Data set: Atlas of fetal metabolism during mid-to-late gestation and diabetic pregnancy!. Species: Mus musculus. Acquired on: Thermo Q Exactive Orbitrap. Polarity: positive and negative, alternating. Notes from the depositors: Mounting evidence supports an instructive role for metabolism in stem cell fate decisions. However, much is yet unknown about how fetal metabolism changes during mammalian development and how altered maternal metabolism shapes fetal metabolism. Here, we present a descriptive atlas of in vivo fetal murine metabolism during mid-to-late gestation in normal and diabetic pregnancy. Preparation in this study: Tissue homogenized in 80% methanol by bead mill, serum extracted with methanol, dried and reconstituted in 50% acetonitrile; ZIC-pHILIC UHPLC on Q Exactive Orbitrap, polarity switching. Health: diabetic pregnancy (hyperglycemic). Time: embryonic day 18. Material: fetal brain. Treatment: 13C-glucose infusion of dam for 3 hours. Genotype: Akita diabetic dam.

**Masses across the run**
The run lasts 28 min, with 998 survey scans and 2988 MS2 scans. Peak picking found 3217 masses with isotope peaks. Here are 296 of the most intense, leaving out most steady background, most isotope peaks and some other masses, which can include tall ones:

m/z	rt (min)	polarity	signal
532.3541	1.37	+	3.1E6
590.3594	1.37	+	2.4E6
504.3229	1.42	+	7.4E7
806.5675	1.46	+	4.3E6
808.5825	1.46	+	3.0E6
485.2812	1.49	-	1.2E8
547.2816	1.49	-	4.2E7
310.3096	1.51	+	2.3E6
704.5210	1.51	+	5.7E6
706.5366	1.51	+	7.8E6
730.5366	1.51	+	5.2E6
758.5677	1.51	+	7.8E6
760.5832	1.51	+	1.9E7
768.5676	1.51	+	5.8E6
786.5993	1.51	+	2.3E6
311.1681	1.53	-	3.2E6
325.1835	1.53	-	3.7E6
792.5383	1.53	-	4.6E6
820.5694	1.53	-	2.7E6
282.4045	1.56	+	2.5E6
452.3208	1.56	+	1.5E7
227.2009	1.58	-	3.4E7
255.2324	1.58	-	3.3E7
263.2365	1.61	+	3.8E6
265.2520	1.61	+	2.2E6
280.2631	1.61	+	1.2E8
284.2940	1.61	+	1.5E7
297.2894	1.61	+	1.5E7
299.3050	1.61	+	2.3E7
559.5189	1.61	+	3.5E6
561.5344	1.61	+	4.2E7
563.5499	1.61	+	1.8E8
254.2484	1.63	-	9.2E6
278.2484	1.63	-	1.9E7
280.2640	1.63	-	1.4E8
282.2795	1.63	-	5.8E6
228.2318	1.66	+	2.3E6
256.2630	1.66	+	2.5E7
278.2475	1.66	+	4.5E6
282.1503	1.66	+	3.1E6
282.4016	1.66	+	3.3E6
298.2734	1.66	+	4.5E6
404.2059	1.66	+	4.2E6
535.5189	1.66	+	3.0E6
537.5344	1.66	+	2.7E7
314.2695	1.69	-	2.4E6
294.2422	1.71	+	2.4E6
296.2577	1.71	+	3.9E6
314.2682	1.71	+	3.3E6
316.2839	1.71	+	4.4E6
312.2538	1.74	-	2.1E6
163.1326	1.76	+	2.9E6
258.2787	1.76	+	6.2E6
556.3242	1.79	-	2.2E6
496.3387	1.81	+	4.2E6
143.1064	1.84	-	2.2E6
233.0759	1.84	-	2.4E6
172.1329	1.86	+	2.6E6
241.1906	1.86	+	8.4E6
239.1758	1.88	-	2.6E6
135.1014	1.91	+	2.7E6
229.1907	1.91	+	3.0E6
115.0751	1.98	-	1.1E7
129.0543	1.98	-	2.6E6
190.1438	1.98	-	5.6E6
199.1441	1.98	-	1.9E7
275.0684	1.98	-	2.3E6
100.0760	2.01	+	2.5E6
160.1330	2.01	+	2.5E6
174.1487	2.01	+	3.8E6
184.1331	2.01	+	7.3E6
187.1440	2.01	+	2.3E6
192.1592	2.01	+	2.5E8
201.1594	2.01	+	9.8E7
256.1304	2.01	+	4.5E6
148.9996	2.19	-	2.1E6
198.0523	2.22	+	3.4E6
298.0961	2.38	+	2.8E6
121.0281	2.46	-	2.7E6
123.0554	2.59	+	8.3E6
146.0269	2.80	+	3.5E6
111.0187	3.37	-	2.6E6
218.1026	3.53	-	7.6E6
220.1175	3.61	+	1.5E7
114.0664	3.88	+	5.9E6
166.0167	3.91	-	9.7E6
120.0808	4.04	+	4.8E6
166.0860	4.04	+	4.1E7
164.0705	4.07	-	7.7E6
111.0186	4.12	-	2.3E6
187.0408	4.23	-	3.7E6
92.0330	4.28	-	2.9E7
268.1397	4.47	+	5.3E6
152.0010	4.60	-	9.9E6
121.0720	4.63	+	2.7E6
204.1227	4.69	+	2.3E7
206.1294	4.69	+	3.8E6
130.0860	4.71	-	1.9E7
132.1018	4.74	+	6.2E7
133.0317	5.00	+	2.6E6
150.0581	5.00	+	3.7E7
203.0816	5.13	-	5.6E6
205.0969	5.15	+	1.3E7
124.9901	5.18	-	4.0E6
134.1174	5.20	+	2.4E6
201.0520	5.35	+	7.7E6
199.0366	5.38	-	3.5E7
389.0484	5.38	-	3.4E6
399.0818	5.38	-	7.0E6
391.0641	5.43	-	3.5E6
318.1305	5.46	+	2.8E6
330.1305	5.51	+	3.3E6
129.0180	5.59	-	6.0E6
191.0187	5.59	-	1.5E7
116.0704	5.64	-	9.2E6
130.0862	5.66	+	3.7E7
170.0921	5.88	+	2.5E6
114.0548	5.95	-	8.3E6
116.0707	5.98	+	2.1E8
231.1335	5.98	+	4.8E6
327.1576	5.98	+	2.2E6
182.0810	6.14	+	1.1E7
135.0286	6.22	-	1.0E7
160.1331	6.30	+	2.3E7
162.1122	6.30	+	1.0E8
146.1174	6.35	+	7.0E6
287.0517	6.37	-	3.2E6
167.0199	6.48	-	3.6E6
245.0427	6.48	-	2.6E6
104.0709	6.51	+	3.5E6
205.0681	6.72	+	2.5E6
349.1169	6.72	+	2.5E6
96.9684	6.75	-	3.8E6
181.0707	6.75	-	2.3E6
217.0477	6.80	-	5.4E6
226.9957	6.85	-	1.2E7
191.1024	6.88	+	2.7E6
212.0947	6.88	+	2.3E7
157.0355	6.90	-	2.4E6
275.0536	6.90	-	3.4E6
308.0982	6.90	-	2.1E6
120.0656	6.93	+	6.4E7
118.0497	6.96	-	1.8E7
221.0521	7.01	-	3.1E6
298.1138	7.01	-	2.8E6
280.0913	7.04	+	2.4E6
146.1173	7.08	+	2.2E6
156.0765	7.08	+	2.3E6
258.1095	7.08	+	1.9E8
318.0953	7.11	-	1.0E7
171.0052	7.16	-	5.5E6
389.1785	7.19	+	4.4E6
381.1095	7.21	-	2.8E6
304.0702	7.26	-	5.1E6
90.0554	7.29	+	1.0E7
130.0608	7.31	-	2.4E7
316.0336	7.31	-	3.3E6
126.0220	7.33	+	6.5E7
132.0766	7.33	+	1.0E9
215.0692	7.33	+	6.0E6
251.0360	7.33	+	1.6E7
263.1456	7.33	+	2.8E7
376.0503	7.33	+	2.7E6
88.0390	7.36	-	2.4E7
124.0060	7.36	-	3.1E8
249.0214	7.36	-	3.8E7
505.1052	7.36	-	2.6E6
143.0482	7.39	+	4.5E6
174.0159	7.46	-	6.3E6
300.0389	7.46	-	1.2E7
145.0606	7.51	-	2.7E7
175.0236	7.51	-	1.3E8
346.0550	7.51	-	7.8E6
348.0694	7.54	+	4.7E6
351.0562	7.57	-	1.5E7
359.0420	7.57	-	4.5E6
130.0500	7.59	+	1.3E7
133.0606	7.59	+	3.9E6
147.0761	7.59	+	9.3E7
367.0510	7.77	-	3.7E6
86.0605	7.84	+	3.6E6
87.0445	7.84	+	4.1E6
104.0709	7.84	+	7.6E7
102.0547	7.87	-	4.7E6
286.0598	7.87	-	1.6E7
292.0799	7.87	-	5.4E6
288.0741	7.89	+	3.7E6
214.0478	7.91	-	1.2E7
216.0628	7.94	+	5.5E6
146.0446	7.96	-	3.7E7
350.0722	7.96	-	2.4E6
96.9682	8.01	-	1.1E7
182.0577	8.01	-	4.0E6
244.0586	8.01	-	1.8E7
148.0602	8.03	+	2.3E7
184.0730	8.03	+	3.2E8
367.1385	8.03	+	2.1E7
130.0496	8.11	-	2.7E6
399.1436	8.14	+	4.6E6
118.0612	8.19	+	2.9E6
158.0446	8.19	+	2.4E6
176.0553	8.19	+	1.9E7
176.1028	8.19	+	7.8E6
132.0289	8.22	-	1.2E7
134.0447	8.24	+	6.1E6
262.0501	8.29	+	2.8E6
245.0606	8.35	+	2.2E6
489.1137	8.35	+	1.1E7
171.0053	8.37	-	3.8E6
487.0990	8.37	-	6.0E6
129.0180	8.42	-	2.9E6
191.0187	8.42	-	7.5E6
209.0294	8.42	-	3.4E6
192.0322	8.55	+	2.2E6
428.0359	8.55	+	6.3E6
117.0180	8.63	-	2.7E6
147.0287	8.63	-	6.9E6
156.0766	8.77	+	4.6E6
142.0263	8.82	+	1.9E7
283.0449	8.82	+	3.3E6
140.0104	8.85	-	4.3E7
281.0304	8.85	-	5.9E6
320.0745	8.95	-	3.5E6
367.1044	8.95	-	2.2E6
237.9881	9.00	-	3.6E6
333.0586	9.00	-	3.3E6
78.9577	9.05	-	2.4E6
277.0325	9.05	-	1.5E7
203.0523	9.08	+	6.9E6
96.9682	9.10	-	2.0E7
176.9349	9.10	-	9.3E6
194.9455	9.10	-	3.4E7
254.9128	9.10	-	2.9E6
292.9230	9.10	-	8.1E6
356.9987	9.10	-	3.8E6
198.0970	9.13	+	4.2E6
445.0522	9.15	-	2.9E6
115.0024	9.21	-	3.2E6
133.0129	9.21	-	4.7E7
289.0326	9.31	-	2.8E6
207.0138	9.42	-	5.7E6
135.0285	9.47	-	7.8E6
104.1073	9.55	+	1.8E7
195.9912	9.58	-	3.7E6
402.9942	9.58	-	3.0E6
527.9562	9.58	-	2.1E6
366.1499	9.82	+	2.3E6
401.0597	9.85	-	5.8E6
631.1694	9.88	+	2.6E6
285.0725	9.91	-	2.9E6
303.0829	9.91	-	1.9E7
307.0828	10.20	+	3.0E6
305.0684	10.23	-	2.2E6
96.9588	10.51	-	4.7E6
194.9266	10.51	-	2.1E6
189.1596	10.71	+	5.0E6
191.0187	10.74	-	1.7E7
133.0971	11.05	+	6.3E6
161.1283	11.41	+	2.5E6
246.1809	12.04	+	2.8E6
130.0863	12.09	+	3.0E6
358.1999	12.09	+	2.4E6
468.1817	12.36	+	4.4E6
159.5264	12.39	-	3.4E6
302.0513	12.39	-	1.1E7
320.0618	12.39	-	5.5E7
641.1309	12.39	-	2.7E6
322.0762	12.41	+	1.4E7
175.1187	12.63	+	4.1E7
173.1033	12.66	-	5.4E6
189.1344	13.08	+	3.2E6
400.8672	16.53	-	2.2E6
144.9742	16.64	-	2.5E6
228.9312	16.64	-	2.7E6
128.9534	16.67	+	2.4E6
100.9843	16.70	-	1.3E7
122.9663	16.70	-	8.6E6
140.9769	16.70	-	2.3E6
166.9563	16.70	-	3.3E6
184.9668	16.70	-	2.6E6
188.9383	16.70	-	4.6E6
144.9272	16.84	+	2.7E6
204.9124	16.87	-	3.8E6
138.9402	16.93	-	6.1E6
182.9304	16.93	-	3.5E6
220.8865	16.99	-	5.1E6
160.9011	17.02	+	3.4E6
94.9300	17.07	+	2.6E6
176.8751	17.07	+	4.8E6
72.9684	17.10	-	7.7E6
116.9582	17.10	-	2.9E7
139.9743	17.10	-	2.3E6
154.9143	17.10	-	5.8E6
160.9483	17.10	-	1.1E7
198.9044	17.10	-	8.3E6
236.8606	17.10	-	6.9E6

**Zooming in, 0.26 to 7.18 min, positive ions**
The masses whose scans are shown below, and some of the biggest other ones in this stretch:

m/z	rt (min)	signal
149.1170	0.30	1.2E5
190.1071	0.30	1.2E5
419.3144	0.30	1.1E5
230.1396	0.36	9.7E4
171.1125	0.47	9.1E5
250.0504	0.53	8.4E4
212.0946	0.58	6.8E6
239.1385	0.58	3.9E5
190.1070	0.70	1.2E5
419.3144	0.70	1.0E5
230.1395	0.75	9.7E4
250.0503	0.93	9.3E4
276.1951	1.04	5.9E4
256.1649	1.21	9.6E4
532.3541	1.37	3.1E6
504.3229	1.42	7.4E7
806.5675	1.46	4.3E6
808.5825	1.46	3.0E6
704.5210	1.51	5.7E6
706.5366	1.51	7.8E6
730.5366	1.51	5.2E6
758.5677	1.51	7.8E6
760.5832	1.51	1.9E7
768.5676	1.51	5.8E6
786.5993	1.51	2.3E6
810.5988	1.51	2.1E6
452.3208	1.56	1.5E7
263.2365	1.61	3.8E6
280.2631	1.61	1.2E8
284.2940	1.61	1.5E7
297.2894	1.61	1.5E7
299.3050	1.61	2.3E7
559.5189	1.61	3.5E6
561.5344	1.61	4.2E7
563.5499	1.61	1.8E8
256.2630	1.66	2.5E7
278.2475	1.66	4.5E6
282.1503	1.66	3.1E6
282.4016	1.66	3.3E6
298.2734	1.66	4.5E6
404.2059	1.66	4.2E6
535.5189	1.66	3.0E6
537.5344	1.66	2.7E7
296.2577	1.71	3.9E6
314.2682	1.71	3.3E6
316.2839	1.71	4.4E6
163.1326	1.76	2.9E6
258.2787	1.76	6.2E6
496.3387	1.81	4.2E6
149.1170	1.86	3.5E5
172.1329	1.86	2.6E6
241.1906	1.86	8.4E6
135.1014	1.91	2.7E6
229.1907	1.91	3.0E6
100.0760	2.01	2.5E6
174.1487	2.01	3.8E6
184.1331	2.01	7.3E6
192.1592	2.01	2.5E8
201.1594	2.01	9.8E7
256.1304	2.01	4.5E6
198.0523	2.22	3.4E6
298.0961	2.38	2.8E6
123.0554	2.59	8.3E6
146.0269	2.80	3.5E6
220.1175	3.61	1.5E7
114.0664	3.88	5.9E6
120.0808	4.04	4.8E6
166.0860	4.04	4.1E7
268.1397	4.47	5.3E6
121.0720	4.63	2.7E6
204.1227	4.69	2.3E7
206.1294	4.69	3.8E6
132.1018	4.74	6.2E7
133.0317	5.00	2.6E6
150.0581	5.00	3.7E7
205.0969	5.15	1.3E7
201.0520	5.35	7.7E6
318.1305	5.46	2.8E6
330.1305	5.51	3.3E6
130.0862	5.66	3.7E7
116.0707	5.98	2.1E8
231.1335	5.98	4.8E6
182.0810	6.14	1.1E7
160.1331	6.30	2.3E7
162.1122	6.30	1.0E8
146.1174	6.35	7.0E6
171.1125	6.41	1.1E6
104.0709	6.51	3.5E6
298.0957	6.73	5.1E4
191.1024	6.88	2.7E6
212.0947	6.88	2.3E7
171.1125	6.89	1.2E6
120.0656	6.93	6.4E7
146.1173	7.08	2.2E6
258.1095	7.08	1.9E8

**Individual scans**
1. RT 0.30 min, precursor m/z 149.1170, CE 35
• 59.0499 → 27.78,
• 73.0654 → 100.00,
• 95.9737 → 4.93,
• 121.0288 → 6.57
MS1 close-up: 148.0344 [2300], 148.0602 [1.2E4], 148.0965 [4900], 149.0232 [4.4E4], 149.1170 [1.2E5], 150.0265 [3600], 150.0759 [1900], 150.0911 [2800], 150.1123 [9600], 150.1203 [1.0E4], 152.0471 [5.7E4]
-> Ion C7H17O3+, likely [M+H]+ of C7H16O3; structure open. (p = 0.98). Likely class: Organooxygen compounds.
Fragment ions: m/z 73.0654 C4H9O+ (C3H8O2 lost); m/z 59.0499 C3H7O+ (C4H10O2 lost)
Chance of each structure for C7H16O3 [M+H]+: 1-(1-methoxypropan-2-yloxy)propan-2-ol, COCC(C)OCC(C)O, p=21%; 2-(2-methoxypropoxy)propan-1-ol, COC(C)COC(C)CO, p=3%; other, p=76%

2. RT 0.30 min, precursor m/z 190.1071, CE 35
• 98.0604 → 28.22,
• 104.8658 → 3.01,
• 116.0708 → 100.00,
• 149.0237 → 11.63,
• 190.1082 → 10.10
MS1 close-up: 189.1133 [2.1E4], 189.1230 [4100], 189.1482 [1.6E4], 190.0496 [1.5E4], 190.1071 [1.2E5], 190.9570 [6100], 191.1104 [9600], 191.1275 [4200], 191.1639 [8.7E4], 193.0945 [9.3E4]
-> Composition C8H16NO4+; not identified further. (p = 1.00).
Fragment ions: m/z 190.1082 C8H16NO4+ (precursor); m/z 116.0708 C5H10NO2+ (C3H6O2 lost); m/z 98.0604 C5H8NO+ (C3H8O3 lost)

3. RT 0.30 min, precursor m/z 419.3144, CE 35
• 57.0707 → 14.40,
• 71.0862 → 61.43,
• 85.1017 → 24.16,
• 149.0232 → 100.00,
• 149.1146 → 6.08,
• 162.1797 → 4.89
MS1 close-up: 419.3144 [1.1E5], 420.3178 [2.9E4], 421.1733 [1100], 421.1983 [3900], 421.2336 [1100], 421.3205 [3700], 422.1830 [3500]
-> Composition C26H43O4+; not identified further. (p = 1.00). Likely class: Benzene and substituted derivatives.
Fragment ions: m/z 149.0232 C8H5O3+; m/z 85.1017 C6H13+; m/z 71.0862 C5H11+; m/z 57.0707 C4H9+

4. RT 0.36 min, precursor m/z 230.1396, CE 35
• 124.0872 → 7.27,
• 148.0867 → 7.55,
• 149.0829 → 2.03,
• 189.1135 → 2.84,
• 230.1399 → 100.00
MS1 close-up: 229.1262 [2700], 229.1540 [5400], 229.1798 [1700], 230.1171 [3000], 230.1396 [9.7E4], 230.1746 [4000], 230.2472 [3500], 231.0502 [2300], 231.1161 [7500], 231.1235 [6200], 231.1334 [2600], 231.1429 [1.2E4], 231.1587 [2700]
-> Composition C12H16N5+; not identified further. (p = 1.00). Likely class: Diazines.
Fragment ions: m/z 230.1399 C12H16N5+ (precursor); m/z 189.1135 C10H13N4+ (C2H3N lost); m/z 149.0829 C7H9N4+ (C5H7N lost); m/z 148.0867 C8H10N3+ (C4H6N2 lost); m/z 124.0872 C6H10N3+

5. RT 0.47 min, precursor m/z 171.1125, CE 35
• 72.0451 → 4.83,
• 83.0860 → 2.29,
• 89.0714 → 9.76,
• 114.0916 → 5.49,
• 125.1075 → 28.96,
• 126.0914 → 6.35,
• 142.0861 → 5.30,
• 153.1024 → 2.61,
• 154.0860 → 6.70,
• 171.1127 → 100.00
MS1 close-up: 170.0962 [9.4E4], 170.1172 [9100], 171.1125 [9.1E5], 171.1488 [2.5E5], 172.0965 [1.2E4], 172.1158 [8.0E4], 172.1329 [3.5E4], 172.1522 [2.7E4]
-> Composition C8H15N2O2+; not identified further. (p = 0.99).
Fragment ions: m/z 171.1127 C8H15N2O2+ (precursor); m/z 154.0860 C8H12NO2+ (NH3 lost); m/z 153.1024 C8H13N2O+ (H2O lost); m/z 142.0861 C7H12NO2+ (CH3N lost); m/z 126.0914 C7H12NO+ (CH3NO lost); m/z 125.1075 C7H13N2+ (CH2O2 lost); m/z 114.0916 C6H12NO+ (C2H3NO lost); m/z 89.0714 C3H9N2O+ (C5H6O lost); m/z 83.0860 C6H11+ (C2H4N2O2 lost); m/z 72.0451 C3H6NO+ (C5H9NO lost)
Chance of each structure for C8H14N2O2 [M+H]+: 1,5-diazecane-2,6-dione, O=C1CCCCNC(=O)CCN1, p=10%; other, p=90%

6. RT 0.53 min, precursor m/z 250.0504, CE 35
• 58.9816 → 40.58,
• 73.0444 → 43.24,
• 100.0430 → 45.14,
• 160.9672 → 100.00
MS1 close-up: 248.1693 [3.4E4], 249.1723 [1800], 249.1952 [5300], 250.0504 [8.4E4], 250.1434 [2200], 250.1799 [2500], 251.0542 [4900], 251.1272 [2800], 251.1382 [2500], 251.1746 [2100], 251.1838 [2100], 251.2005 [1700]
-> Composition C7H17KNO4S+; not identified further. This ion alone may not settle the call. (p = 0.95).
Fragment ions: m/z 160.9672 C3H6KO3S+ (C4H11NO lost)

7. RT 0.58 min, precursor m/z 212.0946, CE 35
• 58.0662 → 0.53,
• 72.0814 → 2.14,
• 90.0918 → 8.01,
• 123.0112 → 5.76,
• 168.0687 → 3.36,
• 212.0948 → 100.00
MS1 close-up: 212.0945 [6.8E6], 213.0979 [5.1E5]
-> Composition C7H18NO4S+; not identified further. (p = 1.00). Likely class: Organic sulfonic acids and derivatives.
Fragment ions: m/z 212.0948 C7H18NO4S+ (precursor); m/z 168.0687 C5H14NO3S+ (C2H4O lost); m/z 123.0112 C3H7O3S+ (C4H11NO lost); m/z 90.0918 C4H12NO+; m/z 72.0814 C4H10N+

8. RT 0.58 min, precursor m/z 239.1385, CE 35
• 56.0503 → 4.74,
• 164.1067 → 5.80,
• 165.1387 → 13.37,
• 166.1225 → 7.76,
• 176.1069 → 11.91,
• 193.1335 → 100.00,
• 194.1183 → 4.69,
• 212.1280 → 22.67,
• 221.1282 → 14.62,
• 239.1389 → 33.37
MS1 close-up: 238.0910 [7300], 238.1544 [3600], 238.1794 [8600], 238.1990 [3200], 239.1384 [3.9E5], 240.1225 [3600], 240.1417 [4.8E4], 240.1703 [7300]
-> Composition C12H19N2O3+; not identified further. (p = 0.98). Likely class: Carboxylic acids and derivatives.
Fragment ions: m/z 239.1389 C12H19N2O3+ (precursor); m/z 221.1282 C12H17N2O2+ (H2O lost); m/z 212.1280 C11H18NO3+ (HCN lost); m/z 194.1183 C11H16NO2+ (CH3NO lost); m/z 193.1335 C11H17N2O+ (CH2O2 lost); m/z 176.1069 C11H14NO+ (CH5NO2 lost); m/z 166.1225 C10H16NO+ (C2H3NO2 lost); m/z 165.1387 C10H17N2+ (C2H2O3 lost); m/z 164.1067 C10H14NO+ (C2H5NO2 lost); m/z 56.0503 C3H6N+

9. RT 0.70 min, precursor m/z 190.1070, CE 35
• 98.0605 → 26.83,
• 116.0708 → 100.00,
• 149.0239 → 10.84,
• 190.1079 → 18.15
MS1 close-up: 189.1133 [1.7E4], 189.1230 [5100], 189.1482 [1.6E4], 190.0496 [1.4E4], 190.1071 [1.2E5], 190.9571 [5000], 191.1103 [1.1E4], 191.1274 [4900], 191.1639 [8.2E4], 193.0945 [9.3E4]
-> Composition C8H16NO4+; not identified further. (p = 1.00). Likely class: Carboxylic acids and derivatives.
Fragment ions: m/z 190.1079 C8H16NO4+ (precursor); m/z 116.0708 C5H10NO2+ (C3H6O2 lost); m/z 98.0605 C5H8NO+ (C3H8O3 lost)

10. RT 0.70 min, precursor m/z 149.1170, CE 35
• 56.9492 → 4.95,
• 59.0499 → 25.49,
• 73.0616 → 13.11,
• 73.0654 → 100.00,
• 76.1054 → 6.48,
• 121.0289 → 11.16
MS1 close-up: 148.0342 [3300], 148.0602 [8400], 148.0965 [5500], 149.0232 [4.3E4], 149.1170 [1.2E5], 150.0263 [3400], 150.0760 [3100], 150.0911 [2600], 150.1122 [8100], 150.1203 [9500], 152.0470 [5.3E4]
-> Composition C7H17O3+; not identified further. (p = 0.93).
Fragment ions: m/z 73.0654 C4H9O+ (C3H8O2 lost); m/z 59.0499 C3H7O+ (C4H10O2 lost)
Chance of each structure for C7H16O3 [M+H]+: 1-ethoxy-2-(2-methoxyethoxy)ethane, CCOCCOCCOC, p=11%; 1-ethoxy-1-(ethoxymethoxy)ethane, CCOCOC(C)OCC, p=7%; COC(C)OCCC(C)O (in silico), p=4%; other, p=78%

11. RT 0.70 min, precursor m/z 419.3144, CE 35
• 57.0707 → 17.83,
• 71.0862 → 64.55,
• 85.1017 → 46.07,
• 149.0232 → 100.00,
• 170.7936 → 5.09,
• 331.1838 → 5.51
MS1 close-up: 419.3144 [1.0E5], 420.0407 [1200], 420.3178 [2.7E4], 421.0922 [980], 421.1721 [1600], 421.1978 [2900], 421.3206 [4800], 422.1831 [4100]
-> Composition C26H43O4+; not identified further. (p = 1.00). Likely class: Benzene and substituted derivatives.
Fragment ions: m/z 149.0232 C8H5O3+; m/z 85.1017 C6H13+; m/z 71.0862 C5H11+; m/z 57.0707 C4H9+

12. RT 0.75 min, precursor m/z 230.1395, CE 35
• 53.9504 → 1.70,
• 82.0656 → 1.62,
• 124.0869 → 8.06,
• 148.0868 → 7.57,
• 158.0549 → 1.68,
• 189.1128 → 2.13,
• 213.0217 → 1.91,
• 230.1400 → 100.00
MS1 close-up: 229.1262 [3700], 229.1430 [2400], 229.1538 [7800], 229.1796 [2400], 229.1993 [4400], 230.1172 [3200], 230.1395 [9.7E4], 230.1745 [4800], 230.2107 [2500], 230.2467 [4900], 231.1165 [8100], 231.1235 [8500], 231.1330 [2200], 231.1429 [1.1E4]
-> Composition C12H16N5+; not identified further. (p = 0.99). Likely class: Diazines.
Fragment ions: m/z 230.1400 C12H16N5+ (precursor); m/z 189.1128 C10H13N4+ (C2H3N lost); m/z 148.0868 C8H10N3+ (C4H6N2 lost); m/z 124.0869 C6H10N3+; m/z 82.0656 C5H8N+

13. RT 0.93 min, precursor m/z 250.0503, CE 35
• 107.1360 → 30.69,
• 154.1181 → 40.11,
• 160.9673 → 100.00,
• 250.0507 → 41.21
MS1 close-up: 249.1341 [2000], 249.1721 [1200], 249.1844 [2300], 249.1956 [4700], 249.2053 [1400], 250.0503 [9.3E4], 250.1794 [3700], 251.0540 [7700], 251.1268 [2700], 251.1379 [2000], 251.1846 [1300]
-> Composition C7H17KNO4S+; not identified further. This ion alone may not settle the call. (p = 0.97).
Fragment ions: m/z 250.0507 C7H17KNO4S+ (precursor); m/z 160.9673 C3H6KO3S+ (C4H11NO lost)

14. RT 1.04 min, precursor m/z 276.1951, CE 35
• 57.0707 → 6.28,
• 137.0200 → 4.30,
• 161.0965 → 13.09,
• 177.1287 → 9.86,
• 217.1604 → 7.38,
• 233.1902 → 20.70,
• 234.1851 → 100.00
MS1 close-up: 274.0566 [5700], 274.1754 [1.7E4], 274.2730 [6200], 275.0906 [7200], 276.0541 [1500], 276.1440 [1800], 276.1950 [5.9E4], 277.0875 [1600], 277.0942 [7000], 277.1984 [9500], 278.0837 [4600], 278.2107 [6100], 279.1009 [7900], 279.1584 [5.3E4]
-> Composition C17H26NO2+; not identified further. (p = 0.93).
Fragment ions: m/z 234.1851 C15H24NO+ (C2H2O lost); m/z 233.1902 C16H25O+ (HNCO lost); m/z 161.0965 C11H13O+; m/z 57.0707 C4H9+
Chance of each structure for C17H25NO2 [M+H]+: CC(C)(C)c1cc(C2CC(=O)N2)cc(C(C)(C)C)c1O (in silico), p=10%; 3-(3,5-ditert-butyl-2-hydroxyphenyl)prop-2-enamide, CC(C)(C)c1cc(C=CC(N)=O)c(O)c(C(C)(C)C)c1, p=3%; other, p=87%

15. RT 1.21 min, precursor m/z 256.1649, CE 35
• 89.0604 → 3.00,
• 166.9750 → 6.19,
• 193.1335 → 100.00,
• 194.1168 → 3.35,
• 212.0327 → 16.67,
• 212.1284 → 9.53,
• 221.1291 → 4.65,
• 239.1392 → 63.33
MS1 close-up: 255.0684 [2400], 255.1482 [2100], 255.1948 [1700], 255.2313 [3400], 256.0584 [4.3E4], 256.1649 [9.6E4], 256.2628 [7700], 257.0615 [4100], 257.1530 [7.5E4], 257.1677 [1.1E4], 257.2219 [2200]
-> Ion C12H22N3O3+, likely [M+NH4]+ of C12H18N2O3; structure open. (p = 0.94).
Fragment ions: m/z 239.1392 C12H19N2O3+ (NH3 lost); m/z 221.1291 C12H17N2O2+ (H2O + NH3 lost); m/z 212.1284 C11H18NO3+ (CH4N2 lost); m/z 193.1335 C11H17N2O+ (CH5NO2 lost)

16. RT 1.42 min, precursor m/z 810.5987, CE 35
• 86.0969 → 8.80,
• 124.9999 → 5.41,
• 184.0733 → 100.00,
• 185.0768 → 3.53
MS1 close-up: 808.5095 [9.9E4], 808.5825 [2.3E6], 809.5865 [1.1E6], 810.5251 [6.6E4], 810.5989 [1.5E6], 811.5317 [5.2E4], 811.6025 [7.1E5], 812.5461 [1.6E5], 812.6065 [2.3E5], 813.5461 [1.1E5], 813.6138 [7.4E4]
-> Lipid: PC 38:4 (C46H84NO8P, [M+H]+). Only the total of carbons and double bonds is known.
Fragment ions: m/z 184.0733 C5H15NO4P+; m/z 124.9999 C2H6O4P+; m/z 86.0969 C5H12N+

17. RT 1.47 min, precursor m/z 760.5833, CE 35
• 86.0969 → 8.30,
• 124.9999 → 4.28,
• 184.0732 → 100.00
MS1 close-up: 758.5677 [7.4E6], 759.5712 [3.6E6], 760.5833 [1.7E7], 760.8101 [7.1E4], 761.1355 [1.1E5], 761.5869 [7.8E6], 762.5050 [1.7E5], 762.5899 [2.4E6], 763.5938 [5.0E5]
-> Lipid: PC 34:1 (C42H82NO8P, [M+H]+).
Fragment ions: m/z 184.0732 C5H15NO4P+; m/z 124.9999 C2H6O4P+; m/z 86.0969 C5H12N+

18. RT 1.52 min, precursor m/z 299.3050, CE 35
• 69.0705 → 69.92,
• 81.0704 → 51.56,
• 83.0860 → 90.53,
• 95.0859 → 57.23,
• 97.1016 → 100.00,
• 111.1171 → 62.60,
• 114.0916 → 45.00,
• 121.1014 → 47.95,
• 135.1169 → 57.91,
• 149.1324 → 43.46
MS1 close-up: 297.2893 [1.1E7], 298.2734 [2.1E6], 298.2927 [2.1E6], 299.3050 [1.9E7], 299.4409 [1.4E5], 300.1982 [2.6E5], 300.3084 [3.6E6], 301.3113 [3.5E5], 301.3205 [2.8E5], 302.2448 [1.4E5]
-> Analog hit: FA 18:1 amide | [M+H]+ | delta +17.0265 | +H3N. Ion formula C18H39N2O+. Likely change: ammonia added, most simply the ammonium adduct of the same compound.
Fragment ions: m/z 149.1324 C11H17+; m/z 135.1169 C10H15+; m/z 121.1014 C9H13+; m/z 114.0916 C6H12NO+; m/z 111.1171 C8H15+; m/z 97.1016 C7H13+; m/z 95.0859 C7H11+; m/z 83.0860 C6H11+; m/z 81.0704 C6H9+; m/z 69.0705 C5H9+

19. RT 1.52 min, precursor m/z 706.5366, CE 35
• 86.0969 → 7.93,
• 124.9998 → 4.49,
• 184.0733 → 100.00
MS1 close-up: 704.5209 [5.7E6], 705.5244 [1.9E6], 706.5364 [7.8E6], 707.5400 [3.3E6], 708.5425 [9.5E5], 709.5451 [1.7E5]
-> PC 30:0, C38H76NO8P, [M+H]+; phosphatidylcholine by its class-specific fragments.
Fragment ions: m/z 184.0733 C5H15NO4P+; m/z 124.9998 C2H6O4P+; m/z 86.0969 C5H12N+

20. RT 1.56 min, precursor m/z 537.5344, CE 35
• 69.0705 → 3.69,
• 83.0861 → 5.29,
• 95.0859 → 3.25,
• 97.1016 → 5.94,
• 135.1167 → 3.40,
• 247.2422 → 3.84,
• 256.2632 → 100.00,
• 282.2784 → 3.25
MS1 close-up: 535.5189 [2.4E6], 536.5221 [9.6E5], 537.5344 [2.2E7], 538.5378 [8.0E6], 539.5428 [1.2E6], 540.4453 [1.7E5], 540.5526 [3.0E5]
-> Composition C34H69N2O2+; not identified further. (p = 0.96). Likely class: Fatty Acyls.
Fragment ions: m/z 256.2632 C16H34NO+; m/z 97.1016 C7H13+; m/z 83.0861 C6H11+

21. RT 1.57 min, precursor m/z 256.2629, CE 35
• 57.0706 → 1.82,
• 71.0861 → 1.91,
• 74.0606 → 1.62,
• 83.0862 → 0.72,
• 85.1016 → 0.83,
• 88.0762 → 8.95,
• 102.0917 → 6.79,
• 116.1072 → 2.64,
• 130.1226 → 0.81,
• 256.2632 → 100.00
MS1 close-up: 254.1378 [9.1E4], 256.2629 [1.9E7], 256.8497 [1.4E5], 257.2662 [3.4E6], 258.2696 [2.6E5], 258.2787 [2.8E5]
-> Comes out with scan 20, whose fragments include this mass, so it may be a piece broken off in the ion source. Without that clue: Palmitamide, C16H33NO, [M+H]+, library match (level 2). SMILES CCCCCCCCCCCCCCCC(N)=O In shorthand, FA 16:0 amide. The spectrum does not place double bonds or branches. (Lipids and lipid-like molecules > Fatty Acyls).
Fragment ions: m/z 256.2632 C16H34NO+ (precursor); m/z 130.1226 C7H16NO+; m/z 116.1072 C6H14NO+; m/z 102.0917 C5H12NO+; m/z 88.0762 C4H10NO+; m/z 85.1016 C6H13+; m/z 83.0862 C6H11+; m/z 74.0606 C3H8NO+; m/z 71.0861 C5H11+; m/z 57.0706 C4H9+

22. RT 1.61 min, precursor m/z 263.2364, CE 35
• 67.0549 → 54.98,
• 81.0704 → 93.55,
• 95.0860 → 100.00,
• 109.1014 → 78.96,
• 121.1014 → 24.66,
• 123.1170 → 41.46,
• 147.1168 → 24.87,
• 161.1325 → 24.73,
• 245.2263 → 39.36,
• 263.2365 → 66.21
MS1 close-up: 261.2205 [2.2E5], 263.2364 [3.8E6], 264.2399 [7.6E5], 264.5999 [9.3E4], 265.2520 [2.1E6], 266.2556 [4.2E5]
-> Composition C18H31O+; not identified further. (p = 1.00). Likely class: Fatty Acyls.
Fragment ions: m/z 263.2365 C18H31O+ (precursor); m/z 245.2263 C18H29+ (H2O lost); m/z 161.1325 C12H17+; m/z 147.1168 C11H15+; m/z 123.1170 C9H15+; m/z 121.1014 C9H13+; m/z 109.1014 C8H13+; m/z 95.0860 C7H11+; m/z 81.0704 C6H9+; m/z 67.0549 C5H7+

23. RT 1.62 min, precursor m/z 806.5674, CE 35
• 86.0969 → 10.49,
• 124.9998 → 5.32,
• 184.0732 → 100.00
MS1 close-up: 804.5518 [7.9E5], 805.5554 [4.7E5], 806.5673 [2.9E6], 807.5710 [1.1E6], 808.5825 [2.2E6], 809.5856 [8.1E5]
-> Lipid: PC 38:6 (C46H80NO8P, [M+H]+). Only the total of carbons and double bonds is known.
Fragment ions: m/z 184.0732 C5H15NO4P+; m/z 124.9998 C2H6O4P+; m/z 86.0969 C5H12N+

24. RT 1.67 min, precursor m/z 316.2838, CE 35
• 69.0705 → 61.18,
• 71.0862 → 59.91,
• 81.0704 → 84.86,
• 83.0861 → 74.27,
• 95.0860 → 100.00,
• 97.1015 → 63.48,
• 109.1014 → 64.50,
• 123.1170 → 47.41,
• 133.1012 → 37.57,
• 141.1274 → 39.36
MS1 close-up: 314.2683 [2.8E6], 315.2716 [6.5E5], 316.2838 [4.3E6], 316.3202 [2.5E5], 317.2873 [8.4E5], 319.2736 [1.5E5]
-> Composition C18H38NO3+; not identified further. (p = 1.00).
Fragment ions: m/z 141.1274 C9H17O+; m/z 133.1012 C10H13+; m/z 123.1170 C9H15+; m/z 109.1014 C8H13+; m/z 97.1015 C7H13+; m/z 95.0860 C7H11+; m/z 83.0861 C6H11+; m/z 81.0704 C6H9+; m/z 71.0862 C5H11+; m/z 69.0705 C5H9+

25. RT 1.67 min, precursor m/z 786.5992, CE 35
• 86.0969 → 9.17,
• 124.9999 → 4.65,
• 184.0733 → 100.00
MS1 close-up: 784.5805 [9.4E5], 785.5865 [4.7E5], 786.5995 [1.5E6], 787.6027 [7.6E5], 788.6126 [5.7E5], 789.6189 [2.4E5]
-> PC 36:2, C44H84NO8P, [M+H]+; phosphatidylcholine by its class-specific fragments.
Fragment ions: m/z 184.0733 C5H15NO4P+; m/z 124.9999 C2H6O4P+; m/z 86.0969 C5H12N+

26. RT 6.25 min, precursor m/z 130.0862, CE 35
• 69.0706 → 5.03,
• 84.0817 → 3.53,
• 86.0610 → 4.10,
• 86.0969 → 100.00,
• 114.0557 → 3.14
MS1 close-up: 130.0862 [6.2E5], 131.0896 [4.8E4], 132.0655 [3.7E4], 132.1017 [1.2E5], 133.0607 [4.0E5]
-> Composition C6H12NO2+; not identified further. (p = 1.00).
Fragment ions: m/z 86.0969 C5H12N+ (CO2 lost); m/z 86.0610 C4H8NO+ (C2H4O lost); m/z 69.0706 C5H9+ (CH3NO2 lost)

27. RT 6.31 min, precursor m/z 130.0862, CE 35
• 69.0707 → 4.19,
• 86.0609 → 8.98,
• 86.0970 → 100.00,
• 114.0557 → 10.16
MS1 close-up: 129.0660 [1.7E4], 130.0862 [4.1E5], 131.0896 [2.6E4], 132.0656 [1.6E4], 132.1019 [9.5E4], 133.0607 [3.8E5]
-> Composition C6H12NO2+; not identified further. (p = 1.00).
Fragment ions: m/z 114.0557 C5H8NO2+ (CH4 lost); m/z 86.0970 C5H12N+ (CO2 lost); m/z 86.0609 C4H8NO+ (C2H4O lost); m/z 69.0707 C5H9+ (CH3NO2 lost)

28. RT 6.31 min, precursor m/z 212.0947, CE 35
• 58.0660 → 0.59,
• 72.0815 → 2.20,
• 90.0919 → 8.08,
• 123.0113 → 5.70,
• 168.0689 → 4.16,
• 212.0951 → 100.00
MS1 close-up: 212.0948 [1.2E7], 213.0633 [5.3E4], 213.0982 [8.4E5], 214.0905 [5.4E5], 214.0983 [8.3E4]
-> Composition C7H18NO4S+; not identified further. (p = 1.00). Likely class: Organic sulfonic acids and derivatives.
Fragment ions: m/z 212.0951 C7H18NO4S+ (precursor); m/z 168.0689 C5H14NO3S+ (C2H4O lost); m/z 123.0113 C3H7O3S+ (C4H11NO lost); m/z 90.0919 C4H12NO+; m/z 72.0815 C4H10N+; m/z 58.0660 C3H8N+

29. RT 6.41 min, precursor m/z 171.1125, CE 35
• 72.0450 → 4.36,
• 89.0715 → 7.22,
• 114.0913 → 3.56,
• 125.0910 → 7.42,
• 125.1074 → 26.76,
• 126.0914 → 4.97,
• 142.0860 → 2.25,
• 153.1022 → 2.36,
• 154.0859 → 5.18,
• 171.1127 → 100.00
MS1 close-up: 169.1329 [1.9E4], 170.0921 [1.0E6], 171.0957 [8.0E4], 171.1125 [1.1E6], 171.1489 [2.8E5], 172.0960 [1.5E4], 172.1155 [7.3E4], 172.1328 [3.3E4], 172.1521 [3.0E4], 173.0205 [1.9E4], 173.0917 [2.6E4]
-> Composition C8H15N2O2+; not identified further. (p = 0.99).
Fragment ions: m/z 171.1127 C8H15N2O2+ (precursor); m/z 154.0859 C8H12NO2+ (NH3 lost); m/z 153.1022 C8H13N2O+ (H2O lost); m/z 142.0860 C7H12NO2+ (CH3N lost); m/z 126.0914 C7H12NO+ (CH3NO lost); m/z 125.1074 C7H13N2+ (CH2O2 lost); m/z 114.0913 C6H12NO+ (C2H3NO lost); m/z 89.0715 C3H9N2O+ (C5H6O lost); m/z 72.0450 C3H6NO+ (C5H9NO lost)
Chance of each structure for C8H14N2O2 [M+H]+: 1,5-diazecane-2,6-dione, O=C1CCCCNC(=O)CCN1, p=10%; other, p=90%

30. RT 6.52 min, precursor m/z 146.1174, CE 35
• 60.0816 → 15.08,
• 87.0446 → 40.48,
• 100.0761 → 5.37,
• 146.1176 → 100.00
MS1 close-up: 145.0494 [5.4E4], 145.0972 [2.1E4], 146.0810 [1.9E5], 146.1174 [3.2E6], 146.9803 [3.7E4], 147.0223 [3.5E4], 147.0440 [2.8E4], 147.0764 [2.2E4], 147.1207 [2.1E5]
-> Composition C7H16NO2+; not identified further. (p = 1.00).
Fragment ions: m/z 146.1176 C7H16NO2+ (precursor); m/z 100.0761 C5H10NO+ (C2H6O lost); m/z 87.0446 C4H7O2+ (C3H9N lost); m/z 60.0816 C3H10N+ (C4H6O2 lost)

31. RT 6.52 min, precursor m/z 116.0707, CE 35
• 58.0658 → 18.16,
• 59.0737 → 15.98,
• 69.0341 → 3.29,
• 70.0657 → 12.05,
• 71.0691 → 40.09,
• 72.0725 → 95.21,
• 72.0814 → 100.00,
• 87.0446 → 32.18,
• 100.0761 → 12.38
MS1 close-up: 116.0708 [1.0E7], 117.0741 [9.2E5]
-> Ion C5H10NO2+, likely [M+H]+ of C5H9NO2; structure open. (p = 0.96).
Fragment ions: m/z 87.0446 C4H7O2+ (CH3N lost); m/z 72.0814 C4H10N+ (CO2 lost); m/z 70.0657 C4H8N+ (CH2O2 lost); m/z 58.0658 C3H8N+ (C2H2O2 lost)
Chance of each structure for C5H9NO2 [M+H]+: Proline, O=C(O)C1CCCN1, p=39%; other, p=61%

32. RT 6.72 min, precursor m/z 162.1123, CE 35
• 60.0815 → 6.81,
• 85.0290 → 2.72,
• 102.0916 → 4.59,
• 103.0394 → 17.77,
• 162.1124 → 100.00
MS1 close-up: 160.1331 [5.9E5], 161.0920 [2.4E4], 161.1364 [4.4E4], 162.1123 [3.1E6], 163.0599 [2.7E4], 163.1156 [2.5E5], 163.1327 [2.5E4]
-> Composition C7H16NO3+; not identified further. (p = 1.00).
Fragment ions: m/z 162.1124 C7H16NO3+ (precursor); m/z 103.0394 C4H7O3+ (C3H9N lost); m/z 102.0916 C5H12NO+ (C2H4O2 lost); m/z 85.0290 C4H5O2+; m/z 60.0815 C3H10N+

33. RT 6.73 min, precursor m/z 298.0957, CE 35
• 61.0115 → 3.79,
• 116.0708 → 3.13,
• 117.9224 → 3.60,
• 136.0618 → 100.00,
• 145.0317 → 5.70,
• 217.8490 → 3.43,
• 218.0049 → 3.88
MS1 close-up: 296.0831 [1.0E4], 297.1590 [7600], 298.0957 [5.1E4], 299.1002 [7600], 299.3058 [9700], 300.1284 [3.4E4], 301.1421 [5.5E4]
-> 5'-methylthioadenosine, CSCC1OC(n2cnc3c(N)ncnc32)C(O)C1O; C11H15N5O3S, [M+H]+. No standard was run. (p = 0.94).
Fragment ions: m/z 145.0317 C6H9O2S+; m/z 136.0618 C5H6N5+ protonated adenine
Chance of each structure for C11H15N5O3S [M+H]+: 5'-methylthioadenosine, CSCC1OC(n2cnc3c(N)ncnc32)C(O)C1O, p=94%; other, p=6%

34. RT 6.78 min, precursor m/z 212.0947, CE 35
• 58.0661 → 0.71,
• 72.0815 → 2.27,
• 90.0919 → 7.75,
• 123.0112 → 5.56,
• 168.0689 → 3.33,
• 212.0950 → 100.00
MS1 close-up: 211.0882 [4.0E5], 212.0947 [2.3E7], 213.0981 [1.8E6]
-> Composition C7H18NO4S+; not identified further. (p = 1.00). Likely class: Organic sulfonic acids and derivatives.
Fragment ions: m/z 212.0950 C7H18NO4S+ (precursor); m/z 168.0689 C5H14NO3S+ (C2H4O lost); m/z 123.0112 C3H7O3S+ (C4H11NO lost); m/z 90.0919 C4H12NO+; m/z 72.0815 C4H10N+; m/z 58.0661 C3H8N+

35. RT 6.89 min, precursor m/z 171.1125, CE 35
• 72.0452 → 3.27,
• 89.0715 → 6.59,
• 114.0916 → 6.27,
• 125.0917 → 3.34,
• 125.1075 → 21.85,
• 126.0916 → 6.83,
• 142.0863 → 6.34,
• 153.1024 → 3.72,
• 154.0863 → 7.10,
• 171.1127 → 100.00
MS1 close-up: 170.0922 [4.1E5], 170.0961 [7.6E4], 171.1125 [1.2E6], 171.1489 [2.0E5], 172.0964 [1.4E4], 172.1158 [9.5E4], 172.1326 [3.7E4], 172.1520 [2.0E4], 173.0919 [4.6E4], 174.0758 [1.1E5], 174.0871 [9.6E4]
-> Composition C8H15N2O2+; not identified further. (p = 0.99).
Fragment ions: m/z 171.1127 C8H15N2O2+ (precursor); m/z 154.0863 C8H12NO2+ (NH3 lost); m/z 153.1024 C8H13N2O+ (H2O lost); m/z 142.0863 C7H12NO2+ (CH3N lost); m/z 126.0916 C7H12NO+ (CH3NO lost); m/z 125.1075 C7H13N2+ (CH2O2 lost); m/z 114.0916 C6H12NO+ (C2H3NO lost); m/z 89.0715 C3H9N2O+ (C5H6O lost); m/z 72.0452 C3H6NO+ (C5H9NO lost)
Chance of each structure for C8H14N2O2 [M+H]+: 1,5-diazecane-2,6-dione, O=C1CCCCNC(=O)CCN1, p=10%; other, p=90%

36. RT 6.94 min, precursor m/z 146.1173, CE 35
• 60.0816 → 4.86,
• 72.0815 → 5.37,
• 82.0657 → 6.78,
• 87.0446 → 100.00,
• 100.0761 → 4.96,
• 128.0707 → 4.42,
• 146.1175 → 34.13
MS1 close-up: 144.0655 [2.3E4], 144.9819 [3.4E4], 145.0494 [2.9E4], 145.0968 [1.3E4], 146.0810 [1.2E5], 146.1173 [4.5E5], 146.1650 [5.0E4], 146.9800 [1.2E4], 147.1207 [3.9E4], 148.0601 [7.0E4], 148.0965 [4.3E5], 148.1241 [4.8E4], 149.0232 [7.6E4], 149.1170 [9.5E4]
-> Composition C7H16NO2+; not identified further. (p = 1.00).
Fragment ions: m/z 146.1175 C7H16NO2+ (precursor); m/z 100.0761 C5H10NO+ (C2H6O lost); m/z 87.0446 C4H7O2+ (C3H9N lost); m/z 82.0657 C5H8N+; m/z 72.0815 C4H10N+ (C3H6O2 lost); m/z 60.0816 C3H10N+ (C4H6O2 lost)

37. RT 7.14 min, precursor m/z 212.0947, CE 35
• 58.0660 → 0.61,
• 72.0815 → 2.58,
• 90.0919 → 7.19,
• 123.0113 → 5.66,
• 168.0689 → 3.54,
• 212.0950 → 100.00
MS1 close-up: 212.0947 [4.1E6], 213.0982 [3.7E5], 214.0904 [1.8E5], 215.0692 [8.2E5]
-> Composition C7H18NO4S+; not identified further. (p = 1.00). Likely class: Organic sulfonic acids and derivatives.
Fragment ions: m/z 212.0950 C7H18NO4S+ (precursor); m/z 168.0689 C5H14NO3S+ (C2H4O lost); m/z 123.0113 C3H7O3S+ (C4H11NO lost); m/z 90.0919 C4H12NO+; m/z 72.0815 C4H10N+; m/z 58.0660 C3H8N+

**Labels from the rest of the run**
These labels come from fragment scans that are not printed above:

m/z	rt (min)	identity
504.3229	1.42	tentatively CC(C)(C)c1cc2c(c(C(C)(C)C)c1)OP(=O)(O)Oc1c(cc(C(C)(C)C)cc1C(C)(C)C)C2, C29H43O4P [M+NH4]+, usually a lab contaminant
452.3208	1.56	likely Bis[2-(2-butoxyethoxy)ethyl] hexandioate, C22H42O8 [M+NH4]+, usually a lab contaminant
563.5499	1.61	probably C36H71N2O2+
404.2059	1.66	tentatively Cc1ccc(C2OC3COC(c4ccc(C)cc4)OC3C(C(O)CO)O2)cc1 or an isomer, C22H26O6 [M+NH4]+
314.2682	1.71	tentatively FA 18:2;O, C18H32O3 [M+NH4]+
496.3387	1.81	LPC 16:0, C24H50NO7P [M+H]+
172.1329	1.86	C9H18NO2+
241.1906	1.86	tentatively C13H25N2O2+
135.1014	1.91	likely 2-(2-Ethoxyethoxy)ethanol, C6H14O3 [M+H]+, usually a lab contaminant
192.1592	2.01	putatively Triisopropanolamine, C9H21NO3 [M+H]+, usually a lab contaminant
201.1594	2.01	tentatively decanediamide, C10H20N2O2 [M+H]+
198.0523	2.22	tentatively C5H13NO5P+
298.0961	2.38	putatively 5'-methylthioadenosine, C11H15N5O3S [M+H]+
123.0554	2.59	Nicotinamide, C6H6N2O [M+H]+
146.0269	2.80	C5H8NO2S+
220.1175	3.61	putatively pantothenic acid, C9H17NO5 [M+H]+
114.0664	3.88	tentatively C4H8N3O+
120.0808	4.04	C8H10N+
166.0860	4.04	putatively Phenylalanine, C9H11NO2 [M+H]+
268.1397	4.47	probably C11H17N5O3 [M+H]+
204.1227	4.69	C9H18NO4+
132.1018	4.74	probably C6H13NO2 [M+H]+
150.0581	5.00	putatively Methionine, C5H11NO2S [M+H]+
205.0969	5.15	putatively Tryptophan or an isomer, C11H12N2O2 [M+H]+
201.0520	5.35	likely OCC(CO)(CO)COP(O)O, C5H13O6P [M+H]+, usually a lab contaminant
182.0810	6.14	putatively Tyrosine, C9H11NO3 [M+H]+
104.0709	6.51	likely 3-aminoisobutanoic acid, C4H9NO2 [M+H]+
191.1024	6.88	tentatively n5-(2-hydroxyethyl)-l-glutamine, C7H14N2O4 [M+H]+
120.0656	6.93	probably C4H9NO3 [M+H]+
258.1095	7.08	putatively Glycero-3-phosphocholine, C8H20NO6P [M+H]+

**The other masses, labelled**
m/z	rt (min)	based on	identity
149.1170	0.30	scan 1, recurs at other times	probably C7H16O3 [M+H]+ (perhaps background, or a peak's tail)
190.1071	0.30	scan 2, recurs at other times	C8H16NO4+ (perhaps background, or a peak's tail)
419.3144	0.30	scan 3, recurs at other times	C26H43O4+ (perhaps background, or a peak's tail)
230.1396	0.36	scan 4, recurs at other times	C12H16N5+ (perhaps background, or a peak's tail)
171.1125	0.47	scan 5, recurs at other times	C8H15N2O2+ (perhaps background, or a peak's tail)
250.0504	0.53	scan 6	probably C7H17KNO4S+
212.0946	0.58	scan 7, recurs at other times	C7H18NO4S+ (perhaps background, or a peak's tail)
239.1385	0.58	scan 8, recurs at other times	C12H19N2O3+ (perhaps background, or a peak's tail)
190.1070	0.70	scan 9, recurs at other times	C8H16NO4+ (perhaps background, or a peak's tail)
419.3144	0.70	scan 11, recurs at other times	C26H43O4+ (perhaps background, or a peak's tail)
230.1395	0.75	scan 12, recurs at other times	C12H16N5+ (perhaps background, or a peak's tail)
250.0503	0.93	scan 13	probably C7H17KNO4S+
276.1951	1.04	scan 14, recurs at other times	C17H26NO2+ (perhaps background, or a peak's tail)
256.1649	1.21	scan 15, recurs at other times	probably C12H18N2O3 [M+NH4]+ (perhaps background, or a peak's tail)
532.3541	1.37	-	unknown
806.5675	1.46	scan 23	PC 38:6, C46H80NO8P [M+H]+
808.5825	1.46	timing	probably [M+Na]+ of the molecule that gives 786.5993 (PC 36:2)
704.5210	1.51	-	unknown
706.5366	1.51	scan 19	PC 30:0, C38H76NO8P [M+H]+
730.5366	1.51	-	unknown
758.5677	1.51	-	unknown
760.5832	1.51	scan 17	PC 34:1, C42H82NO8P [M+H]+
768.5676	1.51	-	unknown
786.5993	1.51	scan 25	PC 36:2, C44H84NO8P [M+H]+
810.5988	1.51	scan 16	PC 38:4, C46H84NO8P [M+H]+
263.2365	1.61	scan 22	C18H31O+
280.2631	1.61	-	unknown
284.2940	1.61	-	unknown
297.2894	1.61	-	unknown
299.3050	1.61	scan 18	C18H39N2O+
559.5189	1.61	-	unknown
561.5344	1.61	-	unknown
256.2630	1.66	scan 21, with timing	putatively Palmitamide or an isomer, C16H33NO [M+H]+, usually a lab contaminant, though it may just be an in-source fragment of the molecule that gives 537.5344 (C34H69N2O2+)
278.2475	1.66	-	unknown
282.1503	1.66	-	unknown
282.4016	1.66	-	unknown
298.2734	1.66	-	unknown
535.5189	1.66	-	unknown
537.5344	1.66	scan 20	C34H69N2O2+
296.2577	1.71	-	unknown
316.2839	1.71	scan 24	C18H38NO3+
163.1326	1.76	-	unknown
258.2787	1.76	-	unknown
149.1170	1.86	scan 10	C7H17O3+
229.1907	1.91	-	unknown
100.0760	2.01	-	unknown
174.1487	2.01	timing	probably [M+H-H2O]+ of the molecule that gives 192.1592 (putatively Triisopropanolamine), usually a lab contaminant
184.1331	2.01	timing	probably [M+H-NH3]+ of the molecule that gives 201.1594 (tentatively decanediamide)
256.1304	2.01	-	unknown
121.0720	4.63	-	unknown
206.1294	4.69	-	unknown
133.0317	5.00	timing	probably [M+H-NH3]+ of the molecule that gives 150.0581 (putatively Methionine)
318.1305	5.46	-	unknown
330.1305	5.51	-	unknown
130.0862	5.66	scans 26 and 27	C6H12NO2+
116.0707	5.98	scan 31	probably C5H9NO2 [M+H]+
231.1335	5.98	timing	probably [2M+H]+ of the molecule that gives 116.0707 (C5H9NO2)
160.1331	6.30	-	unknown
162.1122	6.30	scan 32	C7H16NO3+
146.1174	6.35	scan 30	C7H16NO2+
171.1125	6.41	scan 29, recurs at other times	C8H15N2O2+ (perhaps background, or a peak's tail)
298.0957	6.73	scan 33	5'-methylthioadenosine, C11H15N5O3S [M+H]+
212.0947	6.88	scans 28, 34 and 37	C7H18NO4S+
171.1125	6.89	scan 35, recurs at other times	C8H15N2O2+ (perhaps background, or a peak's tail)
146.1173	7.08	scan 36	C7H16NO2+

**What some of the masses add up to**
- At 1.51 min, 2 masses probably come from one molecule, PC 36:2 (C44H84NO8P): 786.5993 [M+H]+ and 808.5825 [M+Na]+.
- At 2.01 min, 2 masses probably come from one molecule, putatively Triisopropanolamine (C9H21NO3), usually a lab contaminant: 192.1592 [M+H]+ and 174.1487 [M+H-H2O]+.
- At 2.01 min, 2 masses probably come from one molecule, tentatively decanediamide (C10H20N2O2): 201.1594 [M+H]+ and 184.1331 [M+H-NH3]+.
- At 5.00 min, 2 masses probably come from one molecule, putatively Methionine (C5H11NO2S): 150.0581 [M+H]+ and 133.0317 [M+H-NH3]+.
- At 5.98 min, 2 masses probably come from one molecule, C5H9NO2: 116.0707 [M+H]+ and 231.1335 [2M+H]+.